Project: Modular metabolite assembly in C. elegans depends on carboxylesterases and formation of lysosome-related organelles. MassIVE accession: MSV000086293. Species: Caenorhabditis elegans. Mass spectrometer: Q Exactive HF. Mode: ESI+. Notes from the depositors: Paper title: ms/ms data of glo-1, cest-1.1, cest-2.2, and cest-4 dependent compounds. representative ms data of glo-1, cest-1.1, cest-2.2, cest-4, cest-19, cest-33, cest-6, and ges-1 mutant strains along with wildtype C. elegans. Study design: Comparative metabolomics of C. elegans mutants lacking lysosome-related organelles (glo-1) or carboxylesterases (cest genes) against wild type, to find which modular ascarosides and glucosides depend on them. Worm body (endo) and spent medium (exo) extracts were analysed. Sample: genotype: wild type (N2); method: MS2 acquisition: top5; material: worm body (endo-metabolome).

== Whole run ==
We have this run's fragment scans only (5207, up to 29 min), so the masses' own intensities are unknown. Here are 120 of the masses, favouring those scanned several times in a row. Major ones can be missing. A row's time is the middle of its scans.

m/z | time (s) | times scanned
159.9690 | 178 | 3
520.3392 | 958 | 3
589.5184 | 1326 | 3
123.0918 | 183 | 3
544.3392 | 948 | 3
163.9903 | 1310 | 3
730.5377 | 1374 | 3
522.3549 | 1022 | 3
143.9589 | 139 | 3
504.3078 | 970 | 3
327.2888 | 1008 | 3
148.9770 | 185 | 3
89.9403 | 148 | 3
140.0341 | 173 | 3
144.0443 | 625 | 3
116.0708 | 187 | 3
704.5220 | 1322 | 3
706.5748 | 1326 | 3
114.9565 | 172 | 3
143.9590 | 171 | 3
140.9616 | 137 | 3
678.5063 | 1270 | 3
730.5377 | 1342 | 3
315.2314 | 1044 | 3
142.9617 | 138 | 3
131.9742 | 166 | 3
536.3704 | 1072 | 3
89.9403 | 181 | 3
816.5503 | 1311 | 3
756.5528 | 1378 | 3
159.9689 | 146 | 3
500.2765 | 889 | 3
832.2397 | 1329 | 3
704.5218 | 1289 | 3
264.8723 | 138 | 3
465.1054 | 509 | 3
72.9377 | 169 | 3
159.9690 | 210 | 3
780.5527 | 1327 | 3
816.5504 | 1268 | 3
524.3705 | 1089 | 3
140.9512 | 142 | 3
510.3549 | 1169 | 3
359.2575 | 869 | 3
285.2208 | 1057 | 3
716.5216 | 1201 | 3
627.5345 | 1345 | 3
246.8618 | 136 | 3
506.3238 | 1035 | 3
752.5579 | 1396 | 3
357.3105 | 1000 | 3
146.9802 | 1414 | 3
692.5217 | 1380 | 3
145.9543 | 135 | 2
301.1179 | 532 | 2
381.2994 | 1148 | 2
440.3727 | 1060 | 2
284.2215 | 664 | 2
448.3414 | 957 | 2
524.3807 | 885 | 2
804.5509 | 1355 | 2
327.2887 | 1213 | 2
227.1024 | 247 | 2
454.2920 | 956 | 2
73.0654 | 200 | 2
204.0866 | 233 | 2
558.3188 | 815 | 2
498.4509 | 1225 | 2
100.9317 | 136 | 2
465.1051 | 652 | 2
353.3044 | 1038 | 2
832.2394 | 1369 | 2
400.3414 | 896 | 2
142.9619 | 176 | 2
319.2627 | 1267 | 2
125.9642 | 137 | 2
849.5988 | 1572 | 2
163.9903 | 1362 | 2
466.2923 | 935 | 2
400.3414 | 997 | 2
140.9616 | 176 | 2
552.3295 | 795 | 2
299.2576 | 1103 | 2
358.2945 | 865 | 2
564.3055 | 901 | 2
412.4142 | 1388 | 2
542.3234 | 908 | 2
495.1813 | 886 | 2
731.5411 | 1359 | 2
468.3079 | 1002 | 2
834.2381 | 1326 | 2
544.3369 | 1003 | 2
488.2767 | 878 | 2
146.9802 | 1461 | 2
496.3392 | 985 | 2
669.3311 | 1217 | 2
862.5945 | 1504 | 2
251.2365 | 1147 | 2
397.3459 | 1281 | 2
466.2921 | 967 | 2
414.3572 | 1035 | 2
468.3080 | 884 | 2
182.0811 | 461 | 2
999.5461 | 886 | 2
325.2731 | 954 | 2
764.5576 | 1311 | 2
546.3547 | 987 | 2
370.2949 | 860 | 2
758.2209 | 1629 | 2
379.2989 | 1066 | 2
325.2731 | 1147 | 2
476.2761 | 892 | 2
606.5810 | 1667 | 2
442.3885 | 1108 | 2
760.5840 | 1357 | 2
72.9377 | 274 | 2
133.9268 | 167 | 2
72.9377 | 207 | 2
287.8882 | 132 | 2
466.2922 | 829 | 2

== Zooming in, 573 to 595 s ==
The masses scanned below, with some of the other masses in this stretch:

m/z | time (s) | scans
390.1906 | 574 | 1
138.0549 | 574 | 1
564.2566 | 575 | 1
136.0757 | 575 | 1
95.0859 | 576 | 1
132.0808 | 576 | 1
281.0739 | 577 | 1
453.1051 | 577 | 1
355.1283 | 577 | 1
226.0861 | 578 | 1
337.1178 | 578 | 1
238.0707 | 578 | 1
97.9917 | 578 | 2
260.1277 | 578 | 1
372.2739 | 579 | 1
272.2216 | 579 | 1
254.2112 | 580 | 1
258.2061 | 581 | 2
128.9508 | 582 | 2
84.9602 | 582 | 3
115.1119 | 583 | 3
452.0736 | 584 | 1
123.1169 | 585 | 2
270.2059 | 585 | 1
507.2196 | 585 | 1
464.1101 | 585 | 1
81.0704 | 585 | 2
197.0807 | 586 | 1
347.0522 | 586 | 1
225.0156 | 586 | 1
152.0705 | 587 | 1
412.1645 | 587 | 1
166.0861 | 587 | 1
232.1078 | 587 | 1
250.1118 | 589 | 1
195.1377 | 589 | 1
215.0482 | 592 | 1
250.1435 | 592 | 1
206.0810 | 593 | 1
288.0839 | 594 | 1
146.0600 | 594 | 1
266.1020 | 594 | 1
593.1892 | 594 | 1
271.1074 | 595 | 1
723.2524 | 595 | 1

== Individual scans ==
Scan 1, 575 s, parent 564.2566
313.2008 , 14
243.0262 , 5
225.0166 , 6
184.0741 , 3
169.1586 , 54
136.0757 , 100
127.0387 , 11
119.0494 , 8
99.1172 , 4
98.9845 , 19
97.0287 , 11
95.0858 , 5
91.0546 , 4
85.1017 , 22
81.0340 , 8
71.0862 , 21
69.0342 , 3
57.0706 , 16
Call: Fragments with one fitting formula: 136.0757 C8H10NO+, 97.0287 C5H5O2+, 85.1017 C6H13+, 81.0340 C5H5O+, 71.0862 C5H11+. Possible markers: 136.0757 (tyrosine immonium).

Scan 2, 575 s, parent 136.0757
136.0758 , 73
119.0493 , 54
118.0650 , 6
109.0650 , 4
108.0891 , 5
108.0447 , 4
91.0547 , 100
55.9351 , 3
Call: The ion is C8H10NO+. Confidence 1.00.
Peak formulas, by exact mass: 91.0547 C7H7+ (CH3NO lost) | 108.0447 C6H6NO+ (C2H4 lost) | 118.0650 C8H8N+ (H2O lost) | 119.0493 C8H7O+ (NH3 lost) | 136.0758 C8H10NO+ (precursor)

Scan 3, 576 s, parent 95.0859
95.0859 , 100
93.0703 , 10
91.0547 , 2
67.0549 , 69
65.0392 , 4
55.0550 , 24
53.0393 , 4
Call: The ion is C7H11+. Confidence 1.00.
Peak formulas, by exact mass: 53.0393 C4H5+ (C3H6 lost) | 55.0550 C4H7+ (C3H4 lost) | 65.0392 C5H5+ (C2H6 lost) | 67.0549 C5H7+ (C2H4 lost) | 95.0859 C7H11+ (precursor)
Candidates for C7H12O [M+H-H2O]+, with the chance of each: 2E,4Z-Heptadien-1-ol, CCC=CC=CCO, p=13% | something else, p=87%

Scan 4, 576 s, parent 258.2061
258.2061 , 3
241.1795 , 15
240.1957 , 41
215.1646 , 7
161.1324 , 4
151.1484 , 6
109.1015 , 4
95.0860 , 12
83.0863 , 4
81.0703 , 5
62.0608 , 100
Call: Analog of N-lauroylethanolamine (CCCCCCCCCCCC(=O)NCCO); mass difference +13.9793, +O -H2. (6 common, 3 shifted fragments) So [M+H]+ of C14H27NO3. The scaffold is a hypothesis.
Peak formulas, by exact mass: 62.0608 C2H8NO+ (C12H20O2 lost) | 81.0703 C6H9+ (C8H19NO3 lost) | 83.0863 C6H11+ (C8H17NO3 lost) | 95.0860 C7H11+ (C7H17NO3 lost) | 109.1015 C8H13+ (C6H15NO3 lost) | 240.1957 C14H26NO2+ (H2O lost) | 258.2061 C14H28NO3+ (precursor)

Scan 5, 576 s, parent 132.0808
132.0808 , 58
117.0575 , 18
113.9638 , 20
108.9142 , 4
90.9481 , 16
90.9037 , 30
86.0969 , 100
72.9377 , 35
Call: Best ion formula, uncertain: C9H10N+. Much of the strong signal is not assigned to this ion.

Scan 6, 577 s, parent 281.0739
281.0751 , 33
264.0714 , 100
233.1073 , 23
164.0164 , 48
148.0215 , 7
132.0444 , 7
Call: Ion C16H13N2OS+, likely [M+H]+ of C16H12N2OS; structure open.

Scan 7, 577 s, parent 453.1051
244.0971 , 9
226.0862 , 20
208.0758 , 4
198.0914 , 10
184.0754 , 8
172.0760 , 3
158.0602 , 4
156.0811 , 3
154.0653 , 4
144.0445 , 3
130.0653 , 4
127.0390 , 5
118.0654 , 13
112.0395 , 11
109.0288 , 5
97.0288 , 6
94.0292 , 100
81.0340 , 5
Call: Tentatively O=C(OC1C(OP(=O)(O)O)C(O)C(CO)OC1n1ccc2ccccc21)c1ccc[nH]1 or a related isomer (C19H21N2O9P, [M+H]+). Confidence 0.51.
Peak formulas, by exact mass: 81.0340 C5H5O+ | 94.0292 C5H4NO+ | 97.0288 C5H5O2+ | 109.0288 C6H5O2+ | 112.0395 C5H6NO2+ | 118.0654 C8H8N+ | 127.0390 C6H7O3+ | 130.0653 C9H8N+ | 184.0754 C12H10NO+ | 198.0914 C13H12NO+ | 208.0758 C14H10NO+ | 226.0862 C14H12NO2+ | 244.0971 C14H14NO3+
Candidates for C19H21N2O9P [M+H]+, with the chance of each: O=C(OC1C(OP(=O)(O)O)C(O)C(CO)OC1n1ccc2ccccc21)c1ccc[nH]1, p=25% | O=C(OCC1OC(n2ccc3ccccc32)C(O)C(OP(=O)(O)O)C1O)c1ccc[nH]1, p=14% | something else, p=61%

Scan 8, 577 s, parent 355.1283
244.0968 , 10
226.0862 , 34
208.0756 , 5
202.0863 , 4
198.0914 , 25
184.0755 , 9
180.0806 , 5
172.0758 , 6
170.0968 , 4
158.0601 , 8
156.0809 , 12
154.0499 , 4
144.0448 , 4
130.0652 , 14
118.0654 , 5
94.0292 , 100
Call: Best ion formula, uncertain: C19H19N2O5+. Confidence 0.55.
Peak formulas, by exact mass: 94.0292 C5H4NO+ | 118.0654 C8H8N+ | 130.0652 C9H8N+ | 154.0499 C7H8NO3+ | 156.0809 C11H10N+ (C8H9NO5 lost) | 158.0601 C10H8NO+ (C9H11NO4 lost) | 170.0968 C12H12N+ (C7H7NO5 lost) | 172.0758 C11H10NO+ (C8H9NO4 lost) | 180.0806 C13H10N+ (C6H9NO5 lost) | 184.0755 C12H10NO+ (C7H9NO4 lost) | 198.0914 C13H12NO+ (C6H7NO4 lost) | 202.0863 C12H12NO2+ (C7H7NO3 lost) | 208.0756 C14H10NO+ (C5H9NO4 lost) | 226.0862 C14H12NO2+ (C5H7NO3 lost) | 244.0968 C14H14NO3+ (C5H5NO2 lost)

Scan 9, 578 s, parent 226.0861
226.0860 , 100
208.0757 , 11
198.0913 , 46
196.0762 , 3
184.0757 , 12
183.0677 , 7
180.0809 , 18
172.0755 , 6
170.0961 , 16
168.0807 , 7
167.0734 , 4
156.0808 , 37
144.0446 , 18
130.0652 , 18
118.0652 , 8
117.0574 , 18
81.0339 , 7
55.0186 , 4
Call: The ion is C14H12NO2+. Confidence 1.00.
Peak formulas, by exact mass: 55.0186 C3H3O+ (C11H9NO lost) | 81.0339 C5H5O+ (C9H7NO lost) | 117.0574 C8H7N+• | 118.0652 C8H8N+ (C6H4O2 lost) | 130.0652 C9H8N+ (C5H4O2 lost) | 144.0446 C9H6NO+ (C5H6O lost) | 156.0808 C11H10N+ (C3H2O2 lost) | 168.0807 C12H10N+ (C2H2O2 lost) | 170.0961 C12H12N+ (C2O2 lost) | 172.0755 C11H10NO+ (C3H2O lost) | 180.0809 C13H10N+ (CH2O2 lost) | 183.0677 C12H9NO+• | 184.0757 C12H10NO+ (C2H2O lost) | 196.0762 C13H10NO+ (CH2O lost) | 198.0913 C13H12NO+ (CO lost) | 208.0757 C14H10NO+ (H2O lost) | 226.0860 C14H12NO2+ (precursor)

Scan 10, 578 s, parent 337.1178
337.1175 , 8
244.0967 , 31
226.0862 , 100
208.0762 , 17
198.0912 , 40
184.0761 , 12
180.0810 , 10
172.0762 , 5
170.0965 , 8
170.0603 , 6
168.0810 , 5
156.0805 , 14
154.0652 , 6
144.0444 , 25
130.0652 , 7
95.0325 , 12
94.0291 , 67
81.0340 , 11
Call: Ion C19H17N2O4+, likely [M+H]+ of C19H16N2O4; structure open. Confidence 0.78.
Peak formulas, by exact mass: 81.0340 C5H5O+ | 94.0291 C5H4NO+ | 130.0652 C9H8N+ | 144.0444 C9H6NO+ (C10H11NO3 lost) | 154.0652 C11H8N+ (C8H9NO4 lost) | 156.0805 C11H10N+ (C8H7NO4 lost) | 168.0810 C12H10N+ (C7H7NO4 lost) | 170.0603 C11H8NO+ (C8H9NO3 lost) | 170.0965 C12H12N+ (C7H5NO4 lost) | 172.0762 C11H10NO+ (C8H7NO3 lost) | 180.0810 C13H10N+ (C6H7NO4 lost) | 184.0761 C12H10NO+ (C7H7NO3 lost) | 198.0912 C13H12NO+ (C6H5NO3 lost) | 208.0762 C14H10NO+ (C5H7NO3 lost) | 226.0862 C14H12NO2+ (C5H5NO2 lost) | 244.0967 C14H14NO3+ (C5H3NO lost) | 337.1175 C19H17N2O4+ (precursor)

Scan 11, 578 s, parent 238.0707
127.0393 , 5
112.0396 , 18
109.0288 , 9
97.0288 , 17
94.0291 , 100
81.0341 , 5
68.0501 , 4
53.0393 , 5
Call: Best ion formula, uncertain: C11H12NO5+. Confidence 0.82.
Peak formulas, by exact mass: 53.0393 C4H5+ (C7H7NO5 lost) | 68.0501 C4H6N+ (C7H6O5 lost) | 81.0341 C5H5O+ (C6H7NO4 lost) | 94.0291 C5H4NO+ (C6H8O4 lost) | 97.0288 C5H5O2+ (C6H7NO3 lost) | 109.0288 C6H5O2+ (C5H7NO3 lost) | 112.0396 C5H6NO2+ (C6H6O3 lost) | 127.0393 C6H7O3+ (C5H5NO2 lost)

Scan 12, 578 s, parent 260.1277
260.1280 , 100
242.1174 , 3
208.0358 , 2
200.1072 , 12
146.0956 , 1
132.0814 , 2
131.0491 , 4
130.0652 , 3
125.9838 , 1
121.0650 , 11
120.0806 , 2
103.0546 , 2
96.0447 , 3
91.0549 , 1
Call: The ion is C15H18NO3+. Confidence 0.99.
Peak formulas, by exact mass: 91.0549 C7H7+ (C8H11NO3 lost) | 96.0447 C5H6NO+ (C10H12O2 lost) | 103.0546 C8H7+ (C7H11NO3 lost) | 120.0806 C8H10N+ (C7H8O3 lost) | 121.0650 C8H9O+ (C7H9NO2 lost) | 130.0652 C9H8N+ (C6H10O3 lost) | 131.0491 C9H7O+ (C6H11NO2 lost) | 132.0814 C9H10N+ (C6H8O3 lost) | 200.1072 C13H14NO+ (C2H4O2 lost) | 242.1174 C15H16NO2+ (H2O lost) | 260.1280 C15H18NO3+ (precursor)
Candidates for C15H17NO3 [M+H]+, with the chance of each: 2-(hex-5-ynoylamino)-3-phenylpropanoic acid, C#CCCCC(=O)NC(Cc1ccccc1)C(=O)O, p=26% | methyl (2S)-2-(pent-4-ynoylamino)-3-phenylpropanoate, C#CCCC(=O)NC(Cc1ccccc1)C(=O)OC, p=17% | something else, p=57%

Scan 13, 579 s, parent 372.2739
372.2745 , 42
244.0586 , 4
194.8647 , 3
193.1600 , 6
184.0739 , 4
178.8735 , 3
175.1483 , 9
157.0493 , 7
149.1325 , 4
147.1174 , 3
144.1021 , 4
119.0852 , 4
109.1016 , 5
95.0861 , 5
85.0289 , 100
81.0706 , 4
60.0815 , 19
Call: [M+H]+ of CAR 13:1;O, C20H37NO5 (rule-based lipid annotation). The places of the oxygens and of any double bond are not determined.
Peak formulas, by exact mass: 60.0815 C3H10N+ | 81.0706 C6H9+ | 85.0289 C4H5O2+ | 95.0861 C7H11+ | 109.1016 C8H13+ | 144.1021 C7H14NO2+ | 149.1325 C11H17+ | 157.0493 C7H9O4+ | 175.1483 C13H19+ | 193.1600 C13H21O+ (C7H17NO4 lost) | 372.2745 C20H38NO5+ (precursor)

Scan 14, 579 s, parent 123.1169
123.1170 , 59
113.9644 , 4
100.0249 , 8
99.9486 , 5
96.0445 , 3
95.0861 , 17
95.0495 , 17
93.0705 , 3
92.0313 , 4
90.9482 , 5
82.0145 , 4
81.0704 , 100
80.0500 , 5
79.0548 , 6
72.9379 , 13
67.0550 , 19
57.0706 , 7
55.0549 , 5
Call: The ion is C9H15+. Confidence 1.00.
Peak formulas, by exact mass: 55.0549 C4H7+ (C5H8 lost) | 57.0706 C4H9+ (C5H6 lost) | 67.0550 C5H7+ (C4H8 lost) | 79.0548 C6H7+ (C3H8 lost) | 81.0704 C6H9+ (C3H6 lost) | 95.0861 C7H11+ (C2H4 lost) | 123.1170 C9H15+ (precursor)

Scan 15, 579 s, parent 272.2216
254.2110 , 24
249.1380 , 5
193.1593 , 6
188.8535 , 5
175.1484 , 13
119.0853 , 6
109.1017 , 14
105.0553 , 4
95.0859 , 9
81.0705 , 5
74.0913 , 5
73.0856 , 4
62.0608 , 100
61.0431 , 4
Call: Ion C15H30NO3+, likely [M+H]+ of C15H29NO3; structure open. Confidence 0.85.
Peak formulas, by exact mass: 62.0608 C2H8NO+ | 81.0705 C6H9+ (C9H21NO3 lost) | 95.0859 C7H11+ (C8H19NO3 lost) | 105.0553 C4H9O3+ (C11H21N lost) | 109.1017 C8H13+ (C7H17NO3 lost) | 119.0853 C9H11+ | 175.1484 C13H19+ | 193.1593 C13H21O+
Candidates for C15H29NO3 [M+H]+, with the chance of each: CC(=O)CCCCCCCCCCC(=O)NCCO (in silico), p=14% | something else, p=86%

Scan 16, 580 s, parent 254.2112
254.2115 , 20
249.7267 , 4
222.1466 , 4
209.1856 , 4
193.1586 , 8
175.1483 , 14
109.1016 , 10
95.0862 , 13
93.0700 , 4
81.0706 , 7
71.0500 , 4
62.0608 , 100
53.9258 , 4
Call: Elutes with scan 15, and the two masses fit one molecule, C15H29NO3, as [M+H]+ there and [M+H-H2O]+ here. Going by this scan only: Fragments are those of a N-acylethanolamine. Mass fits NAE 13:2, C15H27NO2, as [M+H]+.
Peak formulas, by exact mass: 62.0608 C2H8NO+ (C13H20O lost) | 71.0500 C4H7O+ (C11H21NO lost) | 81.0706 C6H9+ (C9H19NO2 lost) | 95.0862 C7H11+ (C8H17NO2 lost) | 109.1016 C8H13+ (C7H15NO2 lost) | 175.1483 C13H19+ | 193.1586 C13H21O+ (C2H7NO lost) | 254.2115 C15H28NO2+ (precursor)

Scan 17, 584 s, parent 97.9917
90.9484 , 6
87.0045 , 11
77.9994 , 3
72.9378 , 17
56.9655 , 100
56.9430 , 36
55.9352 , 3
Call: Reads as inorganic or metal-containing ion. Confidence 0.80.

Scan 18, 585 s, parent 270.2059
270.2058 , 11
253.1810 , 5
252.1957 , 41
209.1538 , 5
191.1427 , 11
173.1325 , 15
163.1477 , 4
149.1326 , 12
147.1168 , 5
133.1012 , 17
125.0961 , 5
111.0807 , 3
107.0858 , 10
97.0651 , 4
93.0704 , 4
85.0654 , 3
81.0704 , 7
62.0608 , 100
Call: The ion is C15H28NO3+. Confidence 0.99. Likely class: Organonitrogen compounds.
Peak formulas, by exact mass: 62.0608 C2H8NO+ | 81.0704 C6H9+ (C9H19NO3 lost) | 97.0651 C6H9O+ (C9H19NO2 lost) | 107.0858 C8H11+ (C7H17NO3 lost) | 125.0961 C8H13O+ (C7H15NO2 lost) | 133.1012 C10H13+ | 147.1168 C11H15+ | 149.1326 C11H17+ (C4H11NO3 lost) | 173.1325 C13H17+ | 191.1427 C13H19O+ | 209.1538 C13H21O2+ (C2H7NO lost) | 253.1810 C15H25O3+ (NH3 lost) | 270.2058 C15H28NO3+ (precursor)

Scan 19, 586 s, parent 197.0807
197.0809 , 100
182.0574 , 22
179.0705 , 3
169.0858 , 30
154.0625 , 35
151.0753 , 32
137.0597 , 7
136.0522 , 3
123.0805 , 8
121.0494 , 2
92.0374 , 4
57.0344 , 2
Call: Ion C10H13O4+, likely [M+H]+ of C10H12O4; structure open. Confidence 0.97.
Peak formulas, by exact mass: 57.0344 C3H5O+ (C7H8O3 lost) | 121.0494 C4H9O4+ (C6H4 lost) | 123.0805 C8H11O+ (C2H2O3 lost) | 137.0597 C8H9O2+ (C2H4O2 lost) | 151.0753 C9H11O2+ (CH2O2 lost) | 154.0625 C8H10O3+• | 169.0858 C9H13O3+ (CO lost) | 179.0705 C10H11O3+ (H2O lost) | 182.0574 C9H10O4+• | 197.0809 C10H13O4+ (precursor)
Candidates for C10H12O4 [M+H]+, with the chance of each: 2,6-dimethoxy-3,5-dimethylcyclohexa-2,5-diene-1,4-dione, COC1=C(C)C(=O)C(C)=C(OC)C1=O, p=7% | Aurantiogliocladin, COC1=C(OC)C(=O)C(C)=C(C)C1=O, p=5% | 4,5-dimethoxy-3,6-dimethylcyclohexa-3,5-diene-1,2-dione, COC1=C(C)C(=O)C(=O)C(C)=C1OC, p=4% | something else, p=84%

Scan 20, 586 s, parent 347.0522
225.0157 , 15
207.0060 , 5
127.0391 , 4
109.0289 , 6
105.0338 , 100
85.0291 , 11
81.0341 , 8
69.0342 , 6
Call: Fragments with one fitting formula: 109.0289 C6H5O2+, 85.0291 C4H5O2+, 81.0341 C5H5O+, 69.0342 C4H5O+.

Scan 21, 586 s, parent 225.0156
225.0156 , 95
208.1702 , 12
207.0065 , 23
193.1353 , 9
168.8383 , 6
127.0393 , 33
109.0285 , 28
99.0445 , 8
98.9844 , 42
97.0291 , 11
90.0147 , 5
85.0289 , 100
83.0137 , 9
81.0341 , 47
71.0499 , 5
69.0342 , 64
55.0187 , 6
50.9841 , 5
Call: The ion is C6H10O7P+. Confidence 0.97.
Peak formulas, by exact mass: 55.0187 C3H3O+ (C3H7O6P lost) | 69.0342 C4H5O+ (C2H5O6P lost) | 71.0499 C4H7O+ (C2H3O6P lost) | 81.0341 C5H5O+ (CH5O6P lost) | 83.0137 C4H3O2+ (C2H7O5P lost) | 85.0289 C4H5O2+ (C2H5O5P lost) | 97.0291 C5H5O2+ (CH5O5P lost) | 98.9844 H4O4P+ (C6H6O3 lost) | 99.0445 C5H7O2+ (CH3O5P lost) | 109.0285 C6H5O2+ | 127.0393 C6H7O3+ (H3PO4 lost) | 207.0065 C6H8O6P+ (H2O lost) | 225.0156 C6H10O7P+ (precursor)
Candidates, with the chance of each: O=P1(O)OC2OC(C(O)CO)C(O)C2O1 as [M+H-H2O]+, p=13% | O=P1(O)OCC2OC(O)C(O)C(O)C2O1 as [M+H-H2O]+, p=11% | Glucose 6-phosphate, O=CC(O)C(O)C(O)C(O)COP(=O)(O)O as [M+H-2H2O]+, p=6% | O=P12OC3C(O)C(O1)C(O)C(O2)C3O as [M+H]+, p=5% | something else, p=65%

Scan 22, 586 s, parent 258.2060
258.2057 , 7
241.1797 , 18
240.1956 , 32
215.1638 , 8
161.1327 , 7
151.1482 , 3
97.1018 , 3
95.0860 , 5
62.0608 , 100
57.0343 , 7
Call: Ion C14H28NO3+, likely [M+H]+ of C14H27NO3; structure open. Confidence 0.98.
Peak formulas, by exact mass: 57.0343 C3H5O+ | 62.0608 C2H8NO+ (C12H20O2 lost) | 95.0860 C7H11+ (C7H17NO3 lost) | 161.1327 C12H17+ | 240.1956 C14H26NO2+ (H2O lost) | 241.1797 C14H25O3+ (NH3 lost) | 258.2057 C14H28NO3+ (precursor)
Candidates for C14H27NO3 [M+H]+, with the chance of each: CCC(=O)CCCCCCCCC(=O)NCCO (in silico), p=15% | CC(=O)CCCCCCCCCC(=O)NCCO (in silico), p=4% | something else, p=81%

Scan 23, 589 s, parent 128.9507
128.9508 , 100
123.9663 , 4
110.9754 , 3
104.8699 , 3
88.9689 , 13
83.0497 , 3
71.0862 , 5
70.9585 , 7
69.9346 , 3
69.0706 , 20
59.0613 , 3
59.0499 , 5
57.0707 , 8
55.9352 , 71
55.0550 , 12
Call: Unknown.

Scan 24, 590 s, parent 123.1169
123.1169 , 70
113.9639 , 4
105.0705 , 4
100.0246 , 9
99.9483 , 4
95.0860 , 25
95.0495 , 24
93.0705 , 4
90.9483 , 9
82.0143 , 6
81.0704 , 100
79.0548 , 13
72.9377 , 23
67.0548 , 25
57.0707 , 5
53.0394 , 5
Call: The ion is C9H15+. Confidence 1.00.
Peak formulas, by exact mass: 53.0394 C4H5+ (C5H10 lost) | 57.0707 C4H9+ (C5H6 lost) | 67.0548 C5H7+ (C4H8 lost) | 79.0548 C6H7+ (C3H8 lost) | 81.0704 C6H9+ (C3H6 lost) | 95.0860 C7H11+ (C2H4 lost) | 123.1169 C9H15+ (precursor)

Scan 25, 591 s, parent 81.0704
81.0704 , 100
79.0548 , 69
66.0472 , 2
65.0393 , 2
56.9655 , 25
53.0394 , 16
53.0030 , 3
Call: Losses from the precursor: C2H4 to 53.0394. Fragments with one fitting formula: 79.0548 C6H7+.

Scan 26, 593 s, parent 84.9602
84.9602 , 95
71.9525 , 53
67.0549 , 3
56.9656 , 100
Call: Reads as inorganic or metal-containing ion. Confidence 0.80.

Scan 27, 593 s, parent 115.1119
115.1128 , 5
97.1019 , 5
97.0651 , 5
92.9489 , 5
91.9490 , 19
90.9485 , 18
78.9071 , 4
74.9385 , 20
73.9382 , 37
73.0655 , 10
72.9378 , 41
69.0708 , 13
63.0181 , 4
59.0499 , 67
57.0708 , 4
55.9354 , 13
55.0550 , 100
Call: Ion C7H15O+, likely [M+H]+ of C7H14O; structure open. Confidence 0.85.
Peak formulas, by exact mass: 55.0550 C4H7+ (C3H8O lost) | 57.0708 C4H9+ (C3H6O lost) | 59.0499 C3H7O+ (C4H8 lost) | 69.0708 C5H9+ (C2H6O lost) | 73.0655 C4H9O+ (C3H6 lost) | 97.1019 C7H13+ (H2O lost) | 115.1128 C7H15O+ (precursor)
Candidates for C7H14O [M+H]+, with the chance of each: 5-Methyl-2-hexanone, CC(=O)CCC(C)C, p=20% | Heptanal, CCCCCCC=O, p=9% | 4-methyl-2-hexanone, CCC(C)CC(C)=O, p=6% | 3-Heptanone, CCCCC(=O)CC, p=5% | 5-Methylhexan-3-one, CCC(=O)CC(C)C, p=3% | something else, p=57%

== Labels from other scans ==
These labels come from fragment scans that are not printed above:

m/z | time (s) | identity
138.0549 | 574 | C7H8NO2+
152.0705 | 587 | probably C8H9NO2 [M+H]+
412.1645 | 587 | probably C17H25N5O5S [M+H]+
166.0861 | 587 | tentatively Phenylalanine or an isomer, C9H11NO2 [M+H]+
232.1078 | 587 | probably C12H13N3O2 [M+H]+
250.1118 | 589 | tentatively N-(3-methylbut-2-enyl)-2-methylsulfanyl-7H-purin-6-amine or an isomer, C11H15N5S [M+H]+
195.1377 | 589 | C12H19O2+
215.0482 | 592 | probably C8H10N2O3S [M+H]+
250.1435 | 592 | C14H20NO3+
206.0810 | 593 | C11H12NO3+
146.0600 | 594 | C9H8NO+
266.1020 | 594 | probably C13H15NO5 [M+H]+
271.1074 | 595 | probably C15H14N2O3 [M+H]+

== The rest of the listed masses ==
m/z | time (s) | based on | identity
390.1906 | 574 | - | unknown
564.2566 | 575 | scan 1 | unknown
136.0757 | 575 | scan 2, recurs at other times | C8H10NO+ (perhaps background, or a peak's tail)
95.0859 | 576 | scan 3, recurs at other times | C7H11+ (perhaps background, or a peak's tail)
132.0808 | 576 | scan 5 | tentatively C9H10N+ (the spectrum may be mixed)
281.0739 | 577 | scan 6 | probably C16H12N2OS [M+H]+
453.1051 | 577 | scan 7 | tentatively O=C(OC1C(OP(=O)(O)O)C(O)C(CO)OC1n1ccc2ccccc21)c1ccc[nH]1 or an isomer, C19H21N2O9P [M+H]+
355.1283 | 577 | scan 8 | tentatively C19H19N2O5+
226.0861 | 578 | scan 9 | C14H12NO2+
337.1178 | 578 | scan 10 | probably C19H16N2O4 [M+H]+
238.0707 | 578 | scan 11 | tentatively C11H12NO5+
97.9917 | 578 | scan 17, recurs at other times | probably an inorganic or metal-containing ion (perhaps background, or a peak's tail)
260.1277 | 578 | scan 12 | C15H18NO3+
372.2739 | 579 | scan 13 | CAR 13:1;O, C20H37NO5 [M+H]+
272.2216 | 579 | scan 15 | probably C15H29NO3 [M+H]+
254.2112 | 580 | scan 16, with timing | NAE 13:2, C15H27NO2 [M+H]+, though it may just be [M+H-H2O]+ of the molecule that gives 272.2216 (C15H29NO3)
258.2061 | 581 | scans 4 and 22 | probably C14H27NO3 [M+H]+
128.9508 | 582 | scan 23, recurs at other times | unknown (perhaps background, or a peak's tail)
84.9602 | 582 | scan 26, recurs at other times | probably an inorganic or metal-containing ion (perhaps background, or a peak's tail)
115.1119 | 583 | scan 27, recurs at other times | probably C7H14O [M+H]+ (perhaps background, or a peak's tail)
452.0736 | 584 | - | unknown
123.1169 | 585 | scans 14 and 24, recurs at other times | C9H15+ (perhaps background, or a peak's tail)
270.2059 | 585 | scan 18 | C15H28NO3+
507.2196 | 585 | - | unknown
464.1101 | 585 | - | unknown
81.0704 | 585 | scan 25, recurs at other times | unknown (perhaps background, or a peak's tail)
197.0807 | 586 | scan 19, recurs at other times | probably C10H12O4 [M+H]+ (perhaps background, or a peak's tail)
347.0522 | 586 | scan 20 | unknown
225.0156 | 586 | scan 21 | C6H10O7P+
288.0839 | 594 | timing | probably [M+Na]+ of the molecule that gives 266.1020 (C13H15NO5)
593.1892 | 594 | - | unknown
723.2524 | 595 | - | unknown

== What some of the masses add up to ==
- At 594 s, 2 masses probably come from one molecule, C13H15NO5: 266.1020 [M+H]+ and 288.0839 [M+Na]+.